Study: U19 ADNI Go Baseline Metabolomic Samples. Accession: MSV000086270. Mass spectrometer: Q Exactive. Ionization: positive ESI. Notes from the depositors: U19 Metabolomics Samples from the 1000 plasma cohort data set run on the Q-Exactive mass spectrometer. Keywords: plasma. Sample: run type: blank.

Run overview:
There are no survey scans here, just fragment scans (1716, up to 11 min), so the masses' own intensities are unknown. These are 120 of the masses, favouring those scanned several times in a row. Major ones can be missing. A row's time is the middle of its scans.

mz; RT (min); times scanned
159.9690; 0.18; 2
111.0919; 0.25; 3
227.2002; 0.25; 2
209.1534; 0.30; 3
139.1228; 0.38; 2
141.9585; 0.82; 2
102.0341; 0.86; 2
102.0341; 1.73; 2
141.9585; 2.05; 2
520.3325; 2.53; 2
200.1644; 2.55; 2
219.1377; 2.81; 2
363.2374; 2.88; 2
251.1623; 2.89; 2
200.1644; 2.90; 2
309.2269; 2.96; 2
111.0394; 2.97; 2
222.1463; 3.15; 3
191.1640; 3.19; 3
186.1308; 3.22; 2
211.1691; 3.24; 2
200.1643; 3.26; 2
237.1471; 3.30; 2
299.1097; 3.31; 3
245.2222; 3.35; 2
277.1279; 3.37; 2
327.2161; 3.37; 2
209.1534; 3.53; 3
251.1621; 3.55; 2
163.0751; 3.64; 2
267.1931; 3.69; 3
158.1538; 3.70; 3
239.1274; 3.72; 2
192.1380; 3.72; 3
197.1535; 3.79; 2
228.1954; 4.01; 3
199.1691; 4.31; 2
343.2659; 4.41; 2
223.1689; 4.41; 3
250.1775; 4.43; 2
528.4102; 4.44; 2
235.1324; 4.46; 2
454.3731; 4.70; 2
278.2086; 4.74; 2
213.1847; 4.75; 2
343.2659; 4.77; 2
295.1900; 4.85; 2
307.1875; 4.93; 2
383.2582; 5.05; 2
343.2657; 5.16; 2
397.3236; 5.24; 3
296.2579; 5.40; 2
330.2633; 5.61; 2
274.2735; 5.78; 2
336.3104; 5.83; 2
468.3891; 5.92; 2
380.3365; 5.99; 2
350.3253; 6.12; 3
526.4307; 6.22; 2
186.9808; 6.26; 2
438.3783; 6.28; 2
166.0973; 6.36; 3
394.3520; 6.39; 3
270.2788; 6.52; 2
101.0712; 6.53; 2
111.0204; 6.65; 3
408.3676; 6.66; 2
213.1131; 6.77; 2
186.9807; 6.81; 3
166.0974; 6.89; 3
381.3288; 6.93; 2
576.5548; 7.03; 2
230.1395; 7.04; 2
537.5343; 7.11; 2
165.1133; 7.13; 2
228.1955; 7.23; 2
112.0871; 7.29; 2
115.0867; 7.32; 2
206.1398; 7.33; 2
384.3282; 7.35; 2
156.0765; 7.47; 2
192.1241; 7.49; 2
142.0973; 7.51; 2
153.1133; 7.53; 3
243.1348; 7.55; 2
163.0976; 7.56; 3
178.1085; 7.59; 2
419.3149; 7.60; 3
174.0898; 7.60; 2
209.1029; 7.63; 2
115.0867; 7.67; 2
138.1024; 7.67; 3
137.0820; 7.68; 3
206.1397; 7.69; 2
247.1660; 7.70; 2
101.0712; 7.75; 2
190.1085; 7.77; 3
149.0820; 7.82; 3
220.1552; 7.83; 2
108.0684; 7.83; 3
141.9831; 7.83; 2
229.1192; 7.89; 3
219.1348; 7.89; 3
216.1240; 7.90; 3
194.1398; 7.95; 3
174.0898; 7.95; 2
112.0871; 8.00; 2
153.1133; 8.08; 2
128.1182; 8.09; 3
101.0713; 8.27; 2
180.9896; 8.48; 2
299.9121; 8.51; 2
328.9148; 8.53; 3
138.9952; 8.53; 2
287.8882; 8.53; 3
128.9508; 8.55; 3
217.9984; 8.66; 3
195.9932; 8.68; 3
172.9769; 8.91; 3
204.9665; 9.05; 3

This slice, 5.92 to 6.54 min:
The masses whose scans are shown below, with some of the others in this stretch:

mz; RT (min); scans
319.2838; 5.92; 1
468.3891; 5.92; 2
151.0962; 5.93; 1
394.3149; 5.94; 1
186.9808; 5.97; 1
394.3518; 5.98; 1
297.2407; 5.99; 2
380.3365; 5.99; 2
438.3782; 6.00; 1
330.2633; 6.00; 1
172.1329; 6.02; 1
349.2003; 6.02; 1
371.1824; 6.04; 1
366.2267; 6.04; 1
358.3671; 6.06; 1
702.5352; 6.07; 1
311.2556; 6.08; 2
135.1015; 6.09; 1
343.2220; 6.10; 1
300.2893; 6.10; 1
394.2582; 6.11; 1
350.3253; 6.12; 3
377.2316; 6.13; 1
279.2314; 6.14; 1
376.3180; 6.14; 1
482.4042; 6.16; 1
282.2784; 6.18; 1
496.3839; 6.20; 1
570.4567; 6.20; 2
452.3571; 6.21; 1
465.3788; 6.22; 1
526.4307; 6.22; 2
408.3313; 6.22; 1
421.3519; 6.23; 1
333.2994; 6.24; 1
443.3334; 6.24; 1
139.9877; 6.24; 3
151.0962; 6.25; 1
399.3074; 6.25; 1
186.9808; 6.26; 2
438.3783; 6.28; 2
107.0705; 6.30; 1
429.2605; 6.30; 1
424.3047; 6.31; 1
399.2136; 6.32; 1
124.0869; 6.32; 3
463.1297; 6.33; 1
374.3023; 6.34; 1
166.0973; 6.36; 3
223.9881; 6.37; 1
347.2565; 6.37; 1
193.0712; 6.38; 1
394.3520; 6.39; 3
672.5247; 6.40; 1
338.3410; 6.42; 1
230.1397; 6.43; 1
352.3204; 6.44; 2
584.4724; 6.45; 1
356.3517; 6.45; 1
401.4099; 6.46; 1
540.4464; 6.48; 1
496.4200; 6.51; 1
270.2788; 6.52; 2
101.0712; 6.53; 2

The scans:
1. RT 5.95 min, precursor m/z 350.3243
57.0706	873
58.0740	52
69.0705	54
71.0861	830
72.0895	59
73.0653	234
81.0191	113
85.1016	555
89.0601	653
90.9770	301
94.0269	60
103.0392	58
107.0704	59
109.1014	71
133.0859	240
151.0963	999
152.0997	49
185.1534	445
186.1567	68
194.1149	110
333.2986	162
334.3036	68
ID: [M+NH4]+ of C19H40O4; a weak lead is 2-[2-(2-tridecoxyethoxy)ethoxy]ethanol, CCCCCCCCCCCCCOCCOCCOCCO or something close to it. Confidence 0.55. Class: Organooxygen compounds.
Peak formulas, by exact mass: 57.0706 C4H9+; 69.0705 C5H9+; 71.0861 C5H11+; 73.0653 C4H9O+; 85.1016 C6H13+; 103.0392 C4H7O3+; 107.0704 C4H11O3+; 109.1014 C8H13+; 151.0963 C6H15O4+; 185.1534 C11H21O2+

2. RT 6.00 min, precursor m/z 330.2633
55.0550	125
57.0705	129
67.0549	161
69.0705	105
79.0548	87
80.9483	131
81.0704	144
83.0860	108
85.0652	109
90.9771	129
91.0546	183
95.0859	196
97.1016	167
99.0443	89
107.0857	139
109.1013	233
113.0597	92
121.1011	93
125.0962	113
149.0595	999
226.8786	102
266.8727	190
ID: Ion C18H36NO4+, likely [M+NH4]+ of C18H32O4; structure open. Confidence 0.81.
Peak formulas, by exact mass: 55.0550 C4H7+; 57.0705 C4H9+; 67.0549 C5H7+; 69.0705 C5H9+; 79.0548 C6H7+; 81.0704 C6H9+; 83.0860 C6H11+; 85.0652 C5H9O+; 91.0546 C7H7+; 95.0859 C7H11+; 97.1016 C7H13+; 99.0443 C5H7O2+; 107.0857 C8H11+; 109.1013 C8H13+; 113.0597 C6H9O2+; 121.1011 C9H13+; 125.0962 C8H13O+; 149.0595 C9H9O2+

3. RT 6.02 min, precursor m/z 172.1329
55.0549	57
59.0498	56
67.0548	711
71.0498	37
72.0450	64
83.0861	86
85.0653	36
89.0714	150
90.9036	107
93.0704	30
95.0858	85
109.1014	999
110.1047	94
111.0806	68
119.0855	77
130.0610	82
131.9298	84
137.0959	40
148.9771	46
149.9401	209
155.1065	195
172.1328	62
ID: Ion C9H18NO2+, likely [M+NH4]+ of C9H14O2; structure open. Confidence 0.93.
Peak formulas, by exact mass: 55.0549 C4H7+; 59.0498 C3H7O+; 67.0548 C5H7+; 83.0861 C6H11+ (C3H7NO2 lost); 95.0858 C7H11+ (C2H7NO2 lost); 109.1014 C8H13+ (CH5NO2 lost); 111.0806 C7H11O+ (C2H7NO lost); 119.0855 C9H11+ (2 H2O + NH3 lost); 155.1065 C9H15O2+ (NH3 lost); 172.1328 C9H18NO2+ (precursor)

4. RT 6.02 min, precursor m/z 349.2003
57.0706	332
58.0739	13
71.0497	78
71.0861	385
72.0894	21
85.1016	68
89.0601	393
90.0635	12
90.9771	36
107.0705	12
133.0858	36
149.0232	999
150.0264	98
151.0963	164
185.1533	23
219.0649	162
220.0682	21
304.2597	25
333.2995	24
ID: Ion C20H29O5+, likely [M+H]+ of C20H28O5; structure open. Confidence 0.98.
Peak formulas, by exact mass: 57.0706 C4H9+; 71.0497 C4H7O+; 71.0861 C5H11+; 85.1016 C6H13+; 149.0232 C8H5O3+; 151.0963 C6H15O4+; 219.0649 C12H11O4+

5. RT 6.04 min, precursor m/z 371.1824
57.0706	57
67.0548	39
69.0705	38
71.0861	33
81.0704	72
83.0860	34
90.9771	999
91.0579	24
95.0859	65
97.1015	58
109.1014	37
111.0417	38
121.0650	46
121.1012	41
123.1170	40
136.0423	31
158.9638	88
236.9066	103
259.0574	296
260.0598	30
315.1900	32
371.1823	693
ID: Appears at about the same time as scan 4, and the two masses fit one molecule, C20H28O5, as [M+H]+ there and [M+Na]+ here. That would make the ion C20H28NaO5+.

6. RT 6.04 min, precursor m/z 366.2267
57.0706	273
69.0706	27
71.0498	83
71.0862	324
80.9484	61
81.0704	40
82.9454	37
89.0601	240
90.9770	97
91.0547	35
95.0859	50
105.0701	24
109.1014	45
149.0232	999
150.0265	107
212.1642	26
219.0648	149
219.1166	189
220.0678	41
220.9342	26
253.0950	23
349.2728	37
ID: Comes out with scan 4, and the two masses fit one molecule, C20H28O5, as [M+H]+ there and [M+NH4]+ here. The ion is then C20H32NO5+.
Peak formulas, by exact mass: 57.0706 C4H9+; 71.0498 C4H7O+; 71.0862 C5H11+; 95.0859 C7H11+; 109.1014 C8H13+; 149.0232 C8H5O3+; 219.1166 C17H15+

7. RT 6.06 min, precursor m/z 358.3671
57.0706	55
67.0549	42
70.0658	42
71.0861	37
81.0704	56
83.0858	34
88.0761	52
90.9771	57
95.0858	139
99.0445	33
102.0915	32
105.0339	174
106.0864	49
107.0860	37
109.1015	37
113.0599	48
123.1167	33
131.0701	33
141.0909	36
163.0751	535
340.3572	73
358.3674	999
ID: Tentative composition C22H48NO2+. This scan alone may not settle the call.

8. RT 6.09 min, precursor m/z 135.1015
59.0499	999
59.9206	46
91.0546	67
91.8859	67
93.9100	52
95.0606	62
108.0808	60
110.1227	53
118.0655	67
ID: Tentative composition C6H15O3+. The call may need more than this one scan. Confidence 0.78.
Peak formulas, by exact mass: 59.0499 C3H7O+ (C3H8O2 lost)

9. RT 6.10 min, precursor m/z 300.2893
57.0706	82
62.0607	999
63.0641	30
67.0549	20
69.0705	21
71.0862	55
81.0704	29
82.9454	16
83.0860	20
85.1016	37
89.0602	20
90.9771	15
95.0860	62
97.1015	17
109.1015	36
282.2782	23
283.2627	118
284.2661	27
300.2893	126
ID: Palmitoylethanolamide, C18H37NO2, [M+H]+, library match (level 2). SMILES CCCCCCCCCCCCCCCC(=O)NCCO Branching and double-bond position are not determined by this spectrum. Belongs to Organic acids and derivatives > Carboximidic acids and derivatives.
Peak formulas, by exact mass: 57.0706 C4H9+; 62.0607 C2H8NO+; 67.0549 C5H7+; 69.0705 C5H9+; 71.0862 C5H11+; 81.0704 C6H9+; 83.0860 C6H11+; 85.1016 C6H13+; 95.0860 C7H11+; 97.1015 C7H13+; 109.1015 C8H13+; 283.2627 C18H35O2+ (NH3 lost); 300.2893 C18H38NO2+ (precursor)

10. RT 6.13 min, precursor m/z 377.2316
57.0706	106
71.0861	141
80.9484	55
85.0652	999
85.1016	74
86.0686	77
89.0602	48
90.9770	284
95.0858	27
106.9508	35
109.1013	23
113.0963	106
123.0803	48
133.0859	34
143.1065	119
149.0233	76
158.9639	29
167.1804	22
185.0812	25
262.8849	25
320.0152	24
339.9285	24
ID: Ion C22H33O5+, likely [M+H]+ of C22H32O5; structure open. Confidence 0.85.
Peak formulas, by exact mass: 57.0706 C4H9+; 71.0861 C5H11+; 85.0652 C5H9O+; 85.1016 C6H13+; 113.0963 C7H13O+; 123.0803 C8H11O+; 143.1065 C8H15O2+; 149.0233 C8H5O3+

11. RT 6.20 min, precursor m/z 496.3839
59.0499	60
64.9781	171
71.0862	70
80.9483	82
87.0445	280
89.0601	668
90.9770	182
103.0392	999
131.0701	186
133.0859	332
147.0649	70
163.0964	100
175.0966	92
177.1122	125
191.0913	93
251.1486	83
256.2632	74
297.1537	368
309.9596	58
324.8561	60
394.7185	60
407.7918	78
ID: Ion C25H54NO8+, likely [M+NH4]+ of C25H50O8; structure open. Confidence 0.92. Class: Carboxylic acids and derivatives.
Structure candidates for C25H50O8 [M+NH4]+, most likely first: CCCCCCCCCCCCCOCCOCCOCCOCCOCCOCC(=O)O, p=0.07; CCCCCCCCCCCCCOC(=O)COCCOCCOCCOCCOCCO (in silico), p=0.03; something else, p=0.90
Peak formulas, by exact mass: 59.0499 C3H7O+; 71.0862 C5H11+; 87.0445 C4H7O2+; 89.0601 C4H9O2+; 103.0392 C4H7O3+; 131.0701 C6H11O3+; 133.0859 C6H13O3+; 147.0649 C6H11O4+; 163.0964 C7H15O4+; 175.0966 C8H15O4+; 177.1122 C8H17O4+; 191.0913 C8H15O5+; 251.1486 C11H23O6+; 256.2632 C16H34NO+

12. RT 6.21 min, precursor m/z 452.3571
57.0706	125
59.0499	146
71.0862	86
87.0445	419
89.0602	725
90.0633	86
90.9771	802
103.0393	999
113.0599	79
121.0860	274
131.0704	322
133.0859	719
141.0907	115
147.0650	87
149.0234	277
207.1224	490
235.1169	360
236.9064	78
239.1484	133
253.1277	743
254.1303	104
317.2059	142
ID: Ion C23H50NO7+, likely [M+NH4]+ of C23H46O7; structure open. Confidence 0.90.
Peak formulas, by exact mass: 57.0706 C4H9+; 59.0499 C3H7O+; 71.0862 C5H11+; 87.0445 C4H7O2+; 89.0602 C4H9O2+; 103.0393 C4H7O3+; 113.0599 C6H9O2+; 121.0860 C5H13O3+; 131.0704 C6H11O3+; 133.0859 C6H13O3+; 141.0907 C8H13O2+; 147.0650 C6H11O4+; 207.1224 C9H19O5+; 239.1484 C10H23O6+; 253.1277 C10H21O7+

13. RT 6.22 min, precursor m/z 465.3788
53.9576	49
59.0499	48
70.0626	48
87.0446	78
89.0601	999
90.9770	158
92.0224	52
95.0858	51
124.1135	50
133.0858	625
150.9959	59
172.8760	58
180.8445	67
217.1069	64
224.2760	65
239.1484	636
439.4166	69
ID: Ion C25H53O7+, likely [M+H]+ of C25H52O7; structure open. Confidence 0.92. Class: Organooxygen compounds. This scan alone may not settle the call.
Structure candidates for C25H52O7 [M+H]+, most likely first: CCCCCCCCCCCCCOCCOCCOCCOCCOCCOCCO, p=0.16; CCCCCCCCCCCC(C)OCCOCCOCCOCCOCCOCCO (in silico), p=0.08; something else, p=0.76
Peak formulas, by exact mass: 59.0499 C3H7O+; 87.0446 C4H7O2+; 95.0858 C7H11+; 217.1069 C10H17O5+; 239.1484 C10H23O6+

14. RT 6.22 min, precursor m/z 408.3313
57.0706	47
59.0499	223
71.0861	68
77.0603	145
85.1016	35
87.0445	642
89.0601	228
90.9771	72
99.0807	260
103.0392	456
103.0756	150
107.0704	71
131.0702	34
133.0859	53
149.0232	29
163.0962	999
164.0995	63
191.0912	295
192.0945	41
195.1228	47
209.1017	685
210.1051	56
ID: Ion C21H46NO6+, likely [M+NH4]+ of C21H42O6; structure open. Confidence 0.95.
Peak formulas, by exact mass: 57.0706 C4H9+; 59.0499 C3H7O+; 71.0861 C5H11+; 77.0603 C3H9O2+; 87.0445 C4H7O2+; 99.0807 C6H11O+; 103.0392 C4H7O3+; 103.0756 C5H11O2+; 107.0704 C4H11O3+; 163.0962 C7H15O4+; 191.0912 C8H15O5+; 195.1228 C8H19O5+; 209.1017 C8H17O6+

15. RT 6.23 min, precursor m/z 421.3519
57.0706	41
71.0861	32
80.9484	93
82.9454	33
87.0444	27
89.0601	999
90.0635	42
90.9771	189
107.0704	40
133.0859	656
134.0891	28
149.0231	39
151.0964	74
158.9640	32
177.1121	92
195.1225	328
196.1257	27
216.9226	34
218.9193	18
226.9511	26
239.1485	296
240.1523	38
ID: Ion C23H49O6+, likely [M+H]+ of C23H48O6; structure open. Confidence 0.96. Class: Organooxygen compounds.
Structure candidates for C23H48O6 [M+H]+, most likely first: 2-[2-[2-[2-(2-tridecoxyethoxy)ethoxy]ethoxy]ethoxy]ethanol, CCCCCCCCCCCCCOCCOCCOCCOCCOCCO, p=0.48; something else, p=0.52
Peak formulas, by exact mass: 57.0706 C4H9+; 107.0704 C4H11O3+; 151.0964 C6H15O4+; 195.1225 C8H19O5+; 239.1485 C10H23O6+

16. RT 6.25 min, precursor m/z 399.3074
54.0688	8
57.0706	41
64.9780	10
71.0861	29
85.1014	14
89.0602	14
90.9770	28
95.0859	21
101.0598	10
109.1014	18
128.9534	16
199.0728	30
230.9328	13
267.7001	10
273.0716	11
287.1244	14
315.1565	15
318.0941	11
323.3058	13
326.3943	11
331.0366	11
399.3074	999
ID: The ion is C21H44NaO5+. Another ion of the same compound would help confirm this.

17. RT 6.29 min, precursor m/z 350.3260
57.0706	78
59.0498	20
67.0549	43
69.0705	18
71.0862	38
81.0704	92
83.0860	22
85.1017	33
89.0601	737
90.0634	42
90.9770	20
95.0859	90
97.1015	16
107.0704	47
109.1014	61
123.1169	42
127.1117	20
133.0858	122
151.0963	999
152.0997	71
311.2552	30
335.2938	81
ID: Ion C19H44NO4+, likely [M+NH4]+ of C19H40O4; structure open. Confidence 0.93. Class: Organooxygen compounds.
Structure candidates for C19H40O4 [M+NH4]+, most likely first: 2-[2-(2-tridecoxyethoxy)ethoxy]ethanol, CCCCCCCCCCCCCOCCOCCOCCO, p=0.50; 2-[2-(2-tridecan-2-yloxyethoxy)ethoxy]ethanol, CCCCCCCCCCCC(C)OCCOCCOCCO, p=0.09; something else, p=0.41
Peak formulas, by exact mass: 57.0706 C4H9+; 67.0549 C5H7+; 81.0704 C6H9+; 95.0859 C7H11+; 107.0704 C4H11O3+; 109.1014 C8H13+; 123.1169 C9H15+; 151.0963 C6H15O4+

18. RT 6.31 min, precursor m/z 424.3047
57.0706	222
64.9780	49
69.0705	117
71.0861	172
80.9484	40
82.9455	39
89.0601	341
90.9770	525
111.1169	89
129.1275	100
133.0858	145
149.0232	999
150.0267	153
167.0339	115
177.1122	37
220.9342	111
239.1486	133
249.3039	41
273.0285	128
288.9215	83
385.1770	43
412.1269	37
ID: Ion C24H42NO5+, likely [M+NH4]+ of C24H38O5; structure open. Confidence 0.95. Class: Benzene and substituted derivatives.
Peak formulas, by exact mass: 57.0706 C4H9+; 69.0705 C5H9+; 71.0861 C5H11+; 111.1169 C8H15+; 129.1275 C8H17O+; 149.0232 C8H5O3+; 167.0339 C8H7O4+

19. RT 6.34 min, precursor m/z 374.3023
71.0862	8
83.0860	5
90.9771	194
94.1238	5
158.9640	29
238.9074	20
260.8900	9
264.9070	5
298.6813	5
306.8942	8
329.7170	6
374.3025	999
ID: The ion is C22H41NNaO2+. Another ion of the same compound would help confirm this.

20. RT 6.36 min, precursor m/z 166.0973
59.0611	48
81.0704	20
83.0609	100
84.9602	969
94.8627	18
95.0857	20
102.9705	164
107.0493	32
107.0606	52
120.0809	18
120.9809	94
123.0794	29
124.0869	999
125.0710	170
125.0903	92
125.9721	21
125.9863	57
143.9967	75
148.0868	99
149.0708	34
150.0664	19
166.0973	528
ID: Ion C8H12N3O+, likely [M+H]+ of C8H11N3O; structure open. Confidence 0.76.
Peak formulas, by exact mass: 59.0611 C2H7N2+; 83.0609 C4H7N2+ (C4H5NO lost); 107.0606 C6H7N2+ (C2H5NO lost); 124.0869 C6H10N3+ (C2H2O lost); 125.0710 C6H9N2O+ (C2H3N lost); 148.0868 C8H10N3+ (H2O lost); 166.0973 C8H12N3O+ (precursor)

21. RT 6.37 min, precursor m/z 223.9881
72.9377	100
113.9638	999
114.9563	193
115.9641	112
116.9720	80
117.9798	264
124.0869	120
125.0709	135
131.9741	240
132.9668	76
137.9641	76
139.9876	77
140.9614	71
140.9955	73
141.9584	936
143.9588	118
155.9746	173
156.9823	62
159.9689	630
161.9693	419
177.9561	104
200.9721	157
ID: Likely inorganic or metal-containing ion. Confidence 0.80.

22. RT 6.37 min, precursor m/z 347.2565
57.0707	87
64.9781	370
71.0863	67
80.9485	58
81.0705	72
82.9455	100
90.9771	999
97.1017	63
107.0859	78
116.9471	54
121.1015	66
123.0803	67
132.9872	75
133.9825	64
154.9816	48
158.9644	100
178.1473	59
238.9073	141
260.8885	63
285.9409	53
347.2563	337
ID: Fragments with one fitting formula: 123.0803 C8H11O+, 121.1015 C9H13+, 107.0859 C8H11+, 97.1017 C7H13+, 81.0705 C6H9+.

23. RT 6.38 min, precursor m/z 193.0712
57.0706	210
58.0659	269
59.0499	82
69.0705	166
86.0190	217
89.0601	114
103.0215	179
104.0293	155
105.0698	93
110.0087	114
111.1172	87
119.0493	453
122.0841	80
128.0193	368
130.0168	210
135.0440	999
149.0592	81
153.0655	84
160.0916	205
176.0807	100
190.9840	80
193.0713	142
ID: Fragments with one fitting formula: 89.0601 C4H9O2+.

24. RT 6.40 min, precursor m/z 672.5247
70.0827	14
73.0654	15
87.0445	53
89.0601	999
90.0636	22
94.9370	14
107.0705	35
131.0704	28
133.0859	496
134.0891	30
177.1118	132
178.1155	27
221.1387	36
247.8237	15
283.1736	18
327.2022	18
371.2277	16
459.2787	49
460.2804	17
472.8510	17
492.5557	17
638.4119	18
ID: Ion C34H74NO11+, likely [M+NH4]+ of C34H70O11; structure open. Confidence 0.91. Class: Organooxygen compounds.
Structure candidates for C34H70O11 [M+NH4]+, most likely first: CCCCCCCCCCCCCCOCCOCCOCCOCCOCCOCCOCCOCCOCCOCCO, p=0.28; CCCCCCCCCCCCC(C)OCCOCCOCCOCCOCCOCCOCCOCCOCCOCCO (in silico), p=0.05; something else, p=0.67
Peak formulas, by exact mass: 87.0445 C4H7O2+; 89.0601 C4H9O2+; 133.0859 C6H13O3+; 177.1118 C8H17O4+

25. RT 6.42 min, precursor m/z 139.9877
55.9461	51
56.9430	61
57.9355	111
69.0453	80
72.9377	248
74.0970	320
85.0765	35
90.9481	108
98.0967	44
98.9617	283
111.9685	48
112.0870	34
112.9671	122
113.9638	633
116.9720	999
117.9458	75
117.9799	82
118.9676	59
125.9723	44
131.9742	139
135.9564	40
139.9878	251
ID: Likely inorganic or metal-containing ion. Confidence 0.80.

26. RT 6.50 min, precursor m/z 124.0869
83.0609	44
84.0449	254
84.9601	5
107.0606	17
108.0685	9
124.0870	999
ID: Ion C6H10N3+, likely [M+H]+ of C6H9N3; structure open.

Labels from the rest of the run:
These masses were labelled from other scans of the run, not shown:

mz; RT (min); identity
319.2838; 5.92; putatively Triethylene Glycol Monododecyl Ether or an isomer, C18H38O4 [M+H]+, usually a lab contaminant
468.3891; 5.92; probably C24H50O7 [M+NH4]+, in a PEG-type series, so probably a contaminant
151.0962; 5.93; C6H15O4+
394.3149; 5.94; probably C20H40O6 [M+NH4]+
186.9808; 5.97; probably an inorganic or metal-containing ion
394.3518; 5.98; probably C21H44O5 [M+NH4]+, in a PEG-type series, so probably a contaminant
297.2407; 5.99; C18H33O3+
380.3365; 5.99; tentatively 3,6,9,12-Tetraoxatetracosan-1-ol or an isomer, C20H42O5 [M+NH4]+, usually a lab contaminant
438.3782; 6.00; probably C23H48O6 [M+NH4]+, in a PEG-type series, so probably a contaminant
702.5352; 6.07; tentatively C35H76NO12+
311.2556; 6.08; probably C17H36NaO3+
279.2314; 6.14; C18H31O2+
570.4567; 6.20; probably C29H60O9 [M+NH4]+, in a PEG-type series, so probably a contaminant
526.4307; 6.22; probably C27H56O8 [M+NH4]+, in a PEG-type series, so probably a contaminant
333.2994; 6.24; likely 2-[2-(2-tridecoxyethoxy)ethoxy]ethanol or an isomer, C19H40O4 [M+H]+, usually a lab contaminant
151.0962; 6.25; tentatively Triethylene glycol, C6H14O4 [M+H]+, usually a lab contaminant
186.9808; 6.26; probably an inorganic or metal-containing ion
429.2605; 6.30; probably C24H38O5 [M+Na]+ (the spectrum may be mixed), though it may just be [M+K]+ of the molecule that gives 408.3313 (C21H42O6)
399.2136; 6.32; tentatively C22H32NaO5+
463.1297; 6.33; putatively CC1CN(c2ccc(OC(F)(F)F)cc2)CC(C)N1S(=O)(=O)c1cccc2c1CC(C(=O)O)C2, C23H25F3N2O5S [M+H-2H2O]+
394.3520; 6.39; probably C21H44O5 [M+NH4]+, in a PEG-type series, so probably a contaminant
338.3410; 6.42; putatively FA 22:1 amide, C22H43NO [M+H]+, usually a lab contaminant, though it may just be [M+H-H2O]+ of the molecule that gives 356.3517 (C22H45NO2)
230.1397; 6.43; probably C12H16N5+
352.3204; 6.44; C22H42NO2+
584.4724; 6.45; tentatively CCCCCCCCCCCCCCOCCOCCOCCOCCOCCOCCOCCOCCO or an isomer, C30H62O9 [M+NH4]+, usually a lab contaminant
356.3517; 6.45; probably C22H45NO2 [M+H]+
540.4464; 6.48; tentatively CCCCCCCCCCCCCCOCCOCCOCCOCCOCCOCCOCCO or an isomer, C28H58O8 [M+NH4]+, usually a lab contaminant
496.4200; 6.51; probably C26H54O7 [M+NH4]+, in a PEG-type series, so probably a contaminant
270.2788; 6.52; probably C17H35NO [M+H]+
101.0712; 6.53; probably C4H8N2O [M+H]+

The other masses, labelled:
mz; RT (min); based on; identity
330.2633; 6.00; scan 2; probably C18H32O4 [M+NH4]+
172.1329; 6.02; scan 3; probably C9H14O2 [M+NH4]+
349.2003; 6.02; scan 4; probably C20H28O5 [M+H]+
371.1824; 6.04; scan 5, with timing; probably [M+Na]+ of the molecule that gives 349.2003 (C20H28O5)
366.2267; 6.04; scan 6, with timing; probably [M+NH4]+ of the molecule that gives 349.2003 (C20H28O5)
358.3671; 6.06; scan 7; tentatively C22H48NO2+
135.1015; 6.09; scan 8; tentatively C6H15O3+
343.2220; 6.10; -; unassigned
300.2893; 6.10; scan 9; putatively Palmitoylethanolamide or an isomer, C18H37NO2 [M+H]+
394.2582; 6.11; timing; probably [M+NH4]+ of the molecule that gives 377.2316 (C22H32O5)
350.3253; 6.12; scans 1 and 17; tentatively 2-[2-(2-tridecoxyethoxy)ethoxy]ethanol or an isomer, C19H40O4 [M+NH4]+, usually a lab contaminant
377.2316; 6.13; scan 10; probably C22H32O5 [M+H]+
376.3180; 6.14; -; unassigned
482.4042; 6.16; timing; probably [M+NH4]+ of the molecule that gives 465.3788 (C25H52O7)
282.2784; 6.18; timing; probably [M+H-H2O]+ of the molecule that gives 300.2893 (putatively Palmitoylethanolamide or an isomer)
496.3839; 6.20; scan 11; probably C25H50O8 [M+NH4]+
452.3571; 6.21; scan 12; probably C23H46O7 [M+NH4]+
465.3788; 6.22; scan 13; probably C25H52O7 [M+H]+
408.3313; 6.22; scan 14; probably C21H42O6 [M+NH4]+
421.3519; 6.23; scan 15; probably C23H48O6 [M+H]+
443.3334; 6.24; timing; probably [M+Na]+ of the molecule that gives 421.3519 (C23H48O6)
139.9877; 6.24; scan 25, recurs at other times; probably an inorganic or metal-containing ion (perhaps background, or a peak's tail)
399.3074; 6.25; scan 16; probably C21H44NaO5+
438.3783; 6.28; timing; probably [M+NH4]+ of the molecule that gives 421.3519 (C23H48O6)
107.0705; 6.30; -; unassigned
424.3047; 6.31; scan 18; probably C24H38O5 [M+NH4]+
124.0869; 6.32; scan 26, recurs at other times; probably C6H9N3 [M+H]+ (perhaps background, or a peak's tail)
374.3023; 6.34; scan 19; probably C22H41NNaO2+
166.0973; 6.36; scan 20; probably C8H11N3O [M+H]+
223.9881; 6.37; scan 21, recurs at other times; probably an inorganic or metal-containing ion (perhaps background, or a peak's tail)
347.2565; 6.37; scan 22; unassigned
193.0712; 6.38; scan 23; unassigned
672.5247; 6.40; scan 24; probably C34H70O11 [M+NH4]+, in a PEG-type series, so probably a contaminant
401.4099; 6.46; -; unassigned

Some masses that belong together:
- At 6.02 min, 3 masses probably come from one molecule, C20H28O5: 349.2003 [M+H]+, 371.1824 [M+Na]+ and 366.2267 [M+NH4]+.
- At 6.10 min, 2 masses probably come from one molecule, putatively Palmitoylethanolamide or an isomer (C18H37NO2): 300.2893 [M+H]+ and 282.2784 [M+H-H2O]+.
- At 6.13 min, 2 masses probably come from one molecule, C22H32O5: 377.2316 [M+H]+ and 394.2582 [M+NH4]+.
- At 6.22 min, 2 masses probably come from one molecule, C25H52O7: 465.3788 [M+H]+ and 482.4042 [M+NH4]+.
- At 6.23 min, 3 masses probably come from one molecule, C23H48O6: 421.3519 [M+H]+, 443.3334 [M+Na]+ and 438.3783 [M+NH4]+.